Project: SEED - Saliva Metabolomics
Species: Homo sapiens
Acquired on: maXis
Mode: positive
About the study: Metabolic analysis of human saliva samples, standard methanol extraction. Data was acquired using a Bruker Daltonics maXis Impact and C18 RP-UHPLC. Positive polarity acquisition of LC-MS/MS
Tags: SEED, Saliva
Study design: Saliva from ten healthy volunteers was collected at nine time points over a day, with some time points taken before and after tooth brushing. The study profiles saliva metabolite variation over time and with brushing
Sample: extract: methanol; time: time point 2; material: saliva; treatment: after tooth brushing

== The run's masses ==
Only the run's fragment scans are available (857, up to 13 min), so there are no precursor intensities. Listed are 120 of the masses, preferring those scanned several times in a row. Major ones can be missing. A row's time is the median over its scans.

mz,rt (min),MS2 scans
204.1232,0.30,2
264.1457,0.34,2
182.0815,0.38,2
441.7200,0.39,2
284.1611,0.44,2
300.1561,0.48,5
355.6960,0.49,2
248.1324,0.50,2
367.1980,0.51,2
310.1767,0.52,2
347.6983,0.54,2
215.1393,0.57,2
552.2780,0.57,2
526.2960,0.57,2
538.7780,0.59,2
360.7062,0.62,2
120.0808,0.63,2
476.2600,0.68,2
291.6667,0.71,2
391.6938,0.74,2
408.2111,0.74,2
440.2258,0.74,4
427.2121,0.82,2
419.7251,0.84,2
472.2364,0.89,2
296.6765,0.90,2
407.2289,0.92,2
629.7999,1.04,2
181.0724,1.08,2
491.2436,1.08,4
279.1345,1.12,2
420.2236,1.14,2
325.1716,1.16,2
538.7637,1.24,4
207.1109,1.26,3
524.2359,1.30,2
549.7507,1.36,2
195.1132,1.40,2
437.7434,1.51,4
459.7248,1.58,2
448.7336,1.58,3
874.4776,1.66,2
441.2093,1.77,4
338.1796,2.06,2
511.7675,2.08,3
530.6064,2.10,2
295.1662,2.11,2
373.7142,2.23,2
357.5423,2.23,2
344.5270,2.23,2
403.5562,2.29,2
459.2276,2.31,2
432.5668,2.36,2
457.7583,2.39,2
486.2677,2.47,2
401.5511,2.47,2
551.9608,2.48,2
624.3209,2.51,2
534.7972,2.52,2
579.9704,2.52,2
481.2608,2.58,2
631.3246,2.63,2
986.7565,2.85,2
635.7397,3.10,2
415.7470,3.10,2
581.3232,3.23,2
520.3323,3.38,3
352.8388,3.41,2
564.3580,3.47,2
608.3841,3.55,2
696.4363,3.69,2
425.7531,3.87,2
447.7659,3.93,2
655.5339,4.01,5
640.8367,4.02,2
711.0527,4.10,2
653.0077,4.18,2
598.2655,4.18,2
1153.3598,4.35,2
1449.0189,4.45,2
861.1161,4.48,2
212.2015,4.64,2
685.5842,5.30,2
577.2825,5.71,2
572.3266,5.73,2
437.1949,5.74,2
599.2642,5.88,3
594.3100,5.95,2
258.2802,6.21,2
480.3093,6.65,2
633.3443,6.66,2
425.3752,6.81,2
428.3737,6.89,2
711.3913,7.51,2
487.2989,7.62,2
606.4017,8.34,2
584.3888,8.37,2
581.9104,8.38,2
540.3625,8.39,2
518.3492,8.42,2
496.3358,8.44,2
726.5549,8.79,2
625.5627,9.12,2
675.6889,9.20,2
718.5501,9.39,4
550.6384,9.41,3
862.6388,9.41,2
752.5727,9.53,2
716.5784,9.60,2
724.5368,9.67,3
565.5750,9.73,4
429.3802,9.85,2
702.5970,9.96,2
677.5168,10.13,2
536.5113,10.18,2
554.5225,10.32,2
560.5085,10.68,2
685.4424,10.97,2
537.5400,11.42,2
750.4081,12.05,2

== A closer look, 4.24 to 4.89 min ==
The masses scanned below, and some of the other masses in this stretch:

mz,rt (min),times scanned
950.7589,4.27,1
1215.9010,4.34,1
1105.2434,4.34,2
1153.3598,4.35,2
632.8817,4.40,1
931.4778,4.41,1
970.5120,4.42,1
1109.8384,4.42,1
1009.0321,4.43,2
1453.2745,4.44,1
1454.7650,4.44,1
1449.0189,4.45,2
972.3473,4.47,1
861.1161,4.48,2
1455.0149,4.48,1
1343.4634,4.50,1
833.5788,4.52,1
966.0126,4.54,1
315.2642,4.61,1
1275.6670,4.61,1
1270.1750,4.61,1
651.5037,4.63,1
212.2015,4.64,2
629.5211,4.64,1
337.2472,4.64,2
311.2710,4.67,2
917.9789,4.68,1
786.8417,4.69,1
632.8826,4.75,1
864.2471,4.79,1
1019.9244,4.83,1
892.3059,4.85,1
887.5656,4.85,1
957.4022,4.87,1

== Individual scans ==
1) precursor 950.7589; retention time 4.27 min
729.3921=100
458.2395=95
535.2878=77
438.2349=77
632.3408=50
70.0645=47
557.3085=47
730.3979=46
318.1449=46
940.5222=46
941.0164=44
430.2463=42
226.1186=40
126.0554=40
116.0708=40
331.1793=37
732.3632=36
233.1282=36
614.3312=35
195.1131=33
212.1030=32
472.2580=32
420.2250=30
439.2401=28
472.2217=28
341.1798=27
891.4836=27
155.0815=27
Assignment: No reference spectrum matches. Formula: undetermined. Low-mass fragments fit 155.0815 C7H11N2O2+, 126.0554 C6H8NO2+, 116.0708 C5H10NO2+, 70.0645 C4H8N+. Possible markers: 70.0645 (proline immonium).

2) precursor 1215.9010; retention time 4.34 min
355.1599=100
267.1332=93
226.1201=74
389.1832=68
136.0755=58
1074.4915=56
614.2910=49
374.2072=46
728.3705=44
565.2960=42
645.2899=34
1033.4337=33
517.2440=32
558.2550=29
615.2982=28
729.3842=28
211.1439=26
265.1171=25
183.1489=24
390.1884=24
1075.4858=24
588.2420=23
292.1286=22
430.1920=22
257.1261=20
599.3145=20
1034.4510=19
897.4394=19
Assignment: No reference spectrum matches. Formula: undetermined.

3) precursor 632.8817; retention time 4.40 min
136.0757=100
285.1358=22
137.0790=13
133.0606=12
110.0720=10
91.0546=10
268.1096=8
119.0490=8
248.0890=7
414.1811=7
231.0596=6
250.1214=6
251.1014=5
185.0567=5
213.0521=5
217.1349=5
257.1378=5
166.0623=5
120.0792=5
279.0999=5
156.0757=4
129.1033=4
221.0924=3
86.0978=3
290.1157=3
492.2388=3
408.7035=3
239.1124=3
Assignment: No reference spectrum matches. Formula: undetermined. Low-mass fragments fit 136.0757 C8H10NO+, 91.0546 C7H7+. Possible markers: 136.0757 (tyrosine immonium).

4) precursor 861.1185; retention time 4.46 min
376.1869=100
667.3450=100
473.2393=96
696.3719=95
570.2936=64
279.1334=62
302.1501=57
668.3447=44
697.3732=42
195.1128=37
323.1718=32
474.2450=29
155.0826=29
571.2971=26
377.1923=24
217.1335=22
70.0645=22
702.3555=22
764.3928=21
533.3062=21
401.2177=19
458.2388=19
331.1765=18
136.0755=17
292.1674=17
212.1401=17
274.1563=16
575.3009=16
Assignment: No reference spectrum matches. Formula: undetermined. Low-mass fragments fit 70.0645 C4H8N+. Possible markers: 70.0645 (proline immonium).

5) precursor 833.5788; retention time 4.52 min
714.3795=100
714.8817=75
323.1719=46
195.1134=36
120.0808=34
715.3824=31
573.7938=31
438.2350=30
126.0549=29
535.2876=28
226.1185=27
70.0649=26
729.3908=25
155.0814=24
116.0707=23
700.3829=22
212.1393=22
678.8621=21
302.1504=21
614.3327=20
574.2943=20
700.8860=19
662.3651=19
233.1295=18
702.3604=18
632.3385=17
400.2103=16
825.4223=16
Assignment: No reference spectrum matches. Formula: undetermined. Low-mass fragments fit 155.0814 C7H11N2O2+, 126.0549 C6H8NO2+, 120.0808 C8H10N+, 116.0707 C5H10NO2+, 70.0649 C4H8N+. Possible markers: 120.0808 (phenylalanine immonium), 70.0649 (proline immonium).

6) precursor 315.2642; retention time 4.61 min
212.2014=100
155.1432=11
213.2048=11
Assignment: Tentatively 2-[3-(decanoylamino)propyl-dimethylazaniumyl]acetate, CCCCCCCCCC(=O)NCCC[N+](C)(C)CC(=O)[O-] (C17H34N2O3, [M+H]+). Estimated probability 0.54.
Possible structures for C17H34N2O3 [M+H]+ (probability):
2-[3-(decanoylamino)propyl-dimethylazaniumyl]acetate, CCCCCCCCCC(=O)NCCC[N+](C)(C)CC(=O)[O-]: 54%
not listed: 46%
Peak formulas, by exact mass:
155.1432: C10H19O+
212.2014: C13H26NO+

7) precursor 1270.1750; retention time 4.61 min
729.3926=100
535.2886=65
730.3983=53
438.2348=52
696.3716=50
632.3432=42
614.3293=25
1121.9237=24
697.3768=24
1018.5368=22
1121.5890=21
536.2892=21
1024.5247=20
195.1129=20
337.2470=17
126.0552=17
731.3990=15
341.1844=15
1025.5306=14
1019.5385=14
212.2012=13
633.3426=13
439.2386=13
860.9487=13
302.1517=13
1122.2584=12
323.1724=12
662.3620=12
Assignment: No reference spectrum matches. Formula: undetermined. Low-mass fragments fit 126.0552 C6H8NO2+.

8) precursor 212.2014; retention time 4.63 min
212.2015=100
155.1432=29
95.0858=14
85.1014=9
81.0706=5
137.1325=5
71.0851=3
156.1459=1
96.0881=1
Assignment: The ion is C13H26NO+. Estimated probability 1.00.
Peak formulas, by exact mass:
71.0851: C5H11+
81.0706: C6H9+
85.1014: C6H13+
95.0858: C7H11+
137.1325: C10H17+
155.1432: C10H19O+
212.2015: C13H26NO+ (precursor)

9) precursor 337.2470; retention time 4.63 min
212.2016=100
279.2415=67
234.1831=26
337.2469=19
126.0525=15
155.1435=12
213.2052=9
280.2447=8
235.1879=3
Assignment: Elutes with scan 6, and the two masses fit one molecule, C17H34N2O3, as [M+H]+ there and [M+Na]+ here. [M+Na]+ of C17H34N2O3, probably 2-[3-(decanoylamino)propyl-dimethylazaniumyl]acetate, CCCCCCCCCC(=O)NCCC[N+](C)(C)CC(=O)[O-]. Estimated probability 0.71.
Possible structures for C17H34N2O3 [M+Na]+ (probability):
2-[3-(decanoylamino)propyl-dimethylazaniumyl]acetate, CCCCCCCCCC(=O)NCCC[N+](C)(C)CC(=O)[O-]: 71%
not listed: 29%
Peak formulas, by exact mass:
126.0525: C4H9NNaO2+
155.1435: C10H19O+ from *C(=O)CCCCCCCCC
212.2016: C13H26NO+ from *CCCNC(=O)CCCCCCCCC
234.1831: C13H25NNaO+
279.2415: C15H32N2NaO+ from *[N+](C)(C)CCCNC(=O)CCCCCCCCC
337.2469: C17H34N2NaO3+ (precursor)

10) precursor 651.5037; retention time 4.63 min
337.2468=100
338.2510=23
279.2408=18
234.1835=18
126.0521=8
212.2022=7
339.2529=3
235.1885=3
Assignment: Elutes with scan 9, and together they fit one molecule, C17H34N2O3, as [M+Na]+ there and [2M+Na]+ here. The ion is then C34H68N4NaO6+.
Peak formulas, by exact mass:
126.0521: C4H9NNaO2+
234.1835: C13H25NNaO+
279.2408: C15H32N2NaO+
337.2468: C17H34N2NaO3+

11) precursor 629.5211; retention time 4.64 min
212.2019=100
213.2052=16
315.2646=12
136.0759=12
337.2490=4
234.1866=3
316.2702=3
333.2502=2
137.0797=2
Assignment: Comes out with scan 9, and the two masses fit one molecule, C17H34N2O3, as [M+Na]+ there and [2M+H]+ here. The ion is then C34H69N4O6+.
Peak formulas, by exact mass:
136.0759: C8H10NO+
212.2019: C13H26NO+
315.2646: C17H35N2O3+
337.2490: C19H33N2O3+

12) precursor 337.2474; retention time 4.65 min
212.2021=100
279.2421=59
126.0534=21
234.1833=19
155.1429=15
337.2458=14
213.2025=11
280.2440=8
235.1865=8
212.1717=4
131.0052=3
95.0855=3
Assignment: Appears at about the same time as scan 6, and together they fit one molecule, C17H34N2O3, as [M+H]+ there and [M+Na]+ here. So this ion is probably C17H34N2NaO3+.
Peak formulas, by exact mass:
126.0534: C4H9NNaO2+
155.1429: C10H19O+
234.1833: C13H25NNaO+
337.2458: C17H34N2NaO3+ (precursor)

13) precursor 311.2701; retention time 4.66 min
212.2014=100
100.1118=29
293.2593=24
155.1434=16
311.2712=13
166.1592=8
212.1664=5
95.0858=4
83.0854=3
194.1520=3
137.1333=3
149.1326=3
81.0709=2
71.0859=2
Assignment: Tentatively 1,8-diazacycloicosane-9,20-dione, O=C1CCCCCCCCCCC(=O)NCCCCCCN1 (C18H34N2O2, [M+H]+). Estimated probability 0.50.
Possible structures for C18H34N2O2 [M+H]+ (probability):
1,8-diazacycloicosane-9,20-dione, O=C1CCCCCCCCCCC(=O)NCCCCCCN1: 50%
not listed: 50%
Peak formulas, by exact mass:
100.1118: C6H14N+
155.1434: C10H19O+
166.1592: C11H20N+
212.2014: C13H26NO+
293.2593: C18H33N2O+
311.2712: C18H35N2O2+ (precursor)

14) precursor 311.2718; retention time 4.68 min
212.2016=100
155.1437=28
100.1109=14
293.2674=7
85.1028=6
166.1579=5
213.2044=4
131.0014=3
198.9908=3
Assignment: Ion formula probably C18H35N2O2+. This scan alone may not settle the call. Estimated probability 0.71.
Possible structures for C18H34N2O2 [M+H]+ (probability):
1,8-diazacycloicosane-9,20-dione, O=C1CCCCCCCCCCC(=O)NCCCCCCN1: 33%
not listed: 67%
Peak formulas, by exact mass:
155.1437: C10H19O+
212.2016: C13H26NO+

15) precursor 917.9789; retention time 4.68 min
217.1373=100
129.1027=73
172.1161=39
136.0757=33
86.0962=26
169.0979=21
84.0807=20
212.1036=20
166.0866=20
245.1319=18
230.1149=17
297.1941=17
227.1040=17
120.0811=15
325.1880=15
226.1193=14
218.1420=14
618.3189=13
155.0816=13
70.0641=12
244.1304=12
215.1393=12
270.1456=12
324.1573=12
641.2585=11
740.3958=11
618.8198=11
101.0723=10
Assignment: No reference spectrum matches. Formula: undetermined. Low-mass fragments fit 155.0816 C7H11N2O2+, 136.0757 C8H10NO+, 129.1027 C6H13N2O+, 120.0811 C8H10N+, 86.0962 C5H12N+, 84.0807 C5H10N+. Possible markers: 136.0757 (tyrosine immonium), 120.0811 (phenylalanine immonium), 86.0962 (leucine or isoleucine immonium).

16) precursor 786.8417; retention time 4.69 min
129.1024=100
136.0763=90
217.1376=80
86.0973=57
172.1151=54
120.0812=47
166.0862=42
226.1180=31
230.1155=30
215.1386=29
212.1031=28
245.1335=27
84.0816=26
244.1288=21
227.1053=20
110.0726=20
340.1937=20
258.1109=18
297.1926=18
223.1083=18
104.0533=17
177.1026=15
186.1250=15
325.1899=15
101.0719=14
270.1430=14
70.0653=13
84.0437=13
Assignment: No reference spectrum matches. Formula: undetermined. Low-mass fragments fit 136.0763 C8H10NO+, 129.1024 C6H13N2O+, 120.0812 C8H10N+, 84.0816 C5H10N+, 84.0437 C4H6NO+, 70.0653 C4H8N+. Possible markers: 136.0763 (tyrosine immonium), 120.0812 (phenylalanine immonium), 84.0816 (lysine or pipecolate immonium).

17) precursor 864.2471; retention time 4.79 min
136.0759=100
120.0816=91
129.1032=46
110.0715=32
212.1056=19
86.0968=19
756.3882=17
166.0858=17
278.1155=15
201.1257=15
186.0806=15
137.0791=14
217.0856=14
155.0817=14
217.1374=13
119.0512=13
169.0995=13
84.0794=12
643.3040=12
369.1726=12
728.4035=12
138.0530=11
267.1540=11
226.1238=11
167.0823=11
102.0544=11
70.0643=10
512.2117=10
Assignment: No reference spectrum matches. Formula: undetermined. Low-mass fragments fit 155.0817 C7H11N2O2+, 136.0759 C8H10NO+, 120.0816 C8H10N+, 102.0544 C4H8NO2+, 86.0968 C5H12N+. Possible markers: 136.0759 (tyrosine immonium), 120.0816 (phenylalanine immonium), 86.0968 (leucine or isoleucine immonium).

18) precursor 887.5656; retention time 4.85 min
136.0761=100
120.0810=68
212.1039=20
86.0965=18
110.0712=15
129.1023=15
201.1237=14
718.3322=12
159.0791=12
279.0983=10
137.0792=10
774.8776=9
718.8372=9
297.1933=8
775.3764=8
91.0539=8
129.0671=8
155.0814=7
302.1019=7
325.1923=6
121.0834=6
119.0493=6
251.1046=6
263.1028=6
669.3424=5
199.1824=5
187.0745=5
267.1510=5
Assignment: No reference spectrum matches. Formula: undetermined. Low-mass fragments fit 155.0814 C7H11N2O2+, 136.0761 C8H10NO+, 129.1023 C6H13N2O+, 120.0810 C8H10N+, 110.0712 C5H8N3+, 91.0539 C7H7+, 86.0965 C5H12N+. Possible markers: 136.0761 (tyrosine immonium), 120.0810 (phenylalanine immonium), 86.0965 (leucine or isoleucine immonium).

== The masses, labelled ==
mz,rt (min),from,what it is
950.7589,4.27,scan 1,no label
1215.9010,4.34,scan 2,no label
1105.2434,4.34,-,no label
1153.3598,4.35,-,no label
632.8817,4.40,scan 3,no label
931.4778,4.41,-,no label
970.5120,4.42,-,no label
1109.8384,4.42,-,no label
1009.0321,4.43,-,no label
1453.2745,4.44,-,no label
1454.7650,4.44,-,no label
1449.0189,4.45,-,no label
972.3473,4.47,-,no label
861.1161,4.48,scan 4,no label
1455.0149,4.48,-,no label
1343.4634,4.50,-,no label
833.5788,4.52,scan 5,no label
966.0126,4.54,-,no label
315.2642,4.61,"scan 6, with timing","probably [M+H]+ of the molecule that gives 337.2472 (C17H34N2O3), usually a lab contaminant"
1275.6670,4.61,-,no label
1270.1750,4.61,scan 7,no label
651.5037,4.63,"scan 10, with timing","probably [2M+Na]+ of the molecule that gives 337.2472 (C17H34N2O3), usually a lab contaminant"
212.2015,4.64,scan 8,C13H26NO+
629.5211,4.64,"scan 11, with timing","probably [2M+H]+ of the molecule that gives 337.2472 (C17H34N2O3), usually a lab contaminant"
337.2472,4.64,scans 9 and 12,"likely 2-[3-(decanoylamino)propyl-dimethylazaniumyl]acetate, C17H34N2O3 [M+Na]+, usually a lab contaminant"
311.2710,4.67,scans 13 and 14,"tentatively 1,8-diazacycloicosane-9,20-dione, C18H34N2O2 [M+H]+, usually a lab contaminant"
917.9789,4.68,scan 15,no label
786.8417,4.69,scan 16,no label
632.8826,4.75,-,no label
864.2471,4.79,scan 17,no label
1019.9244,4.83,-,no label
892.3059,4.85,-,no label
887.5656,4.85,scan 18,no label
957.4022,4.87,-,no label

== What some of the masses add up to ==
- At 4.64 min, 4 masses probably come from one molecule, likely 2-[3-(decanoylamino)propyl-dimethylazaniumyl]acetate (C17H34N2O3), usually a lab contaminant: 337.2472 [M+Na]+, 315.2642 [M+H]+, 629.5211 [2M+H]+ and 651.5037 [2M+Na]+.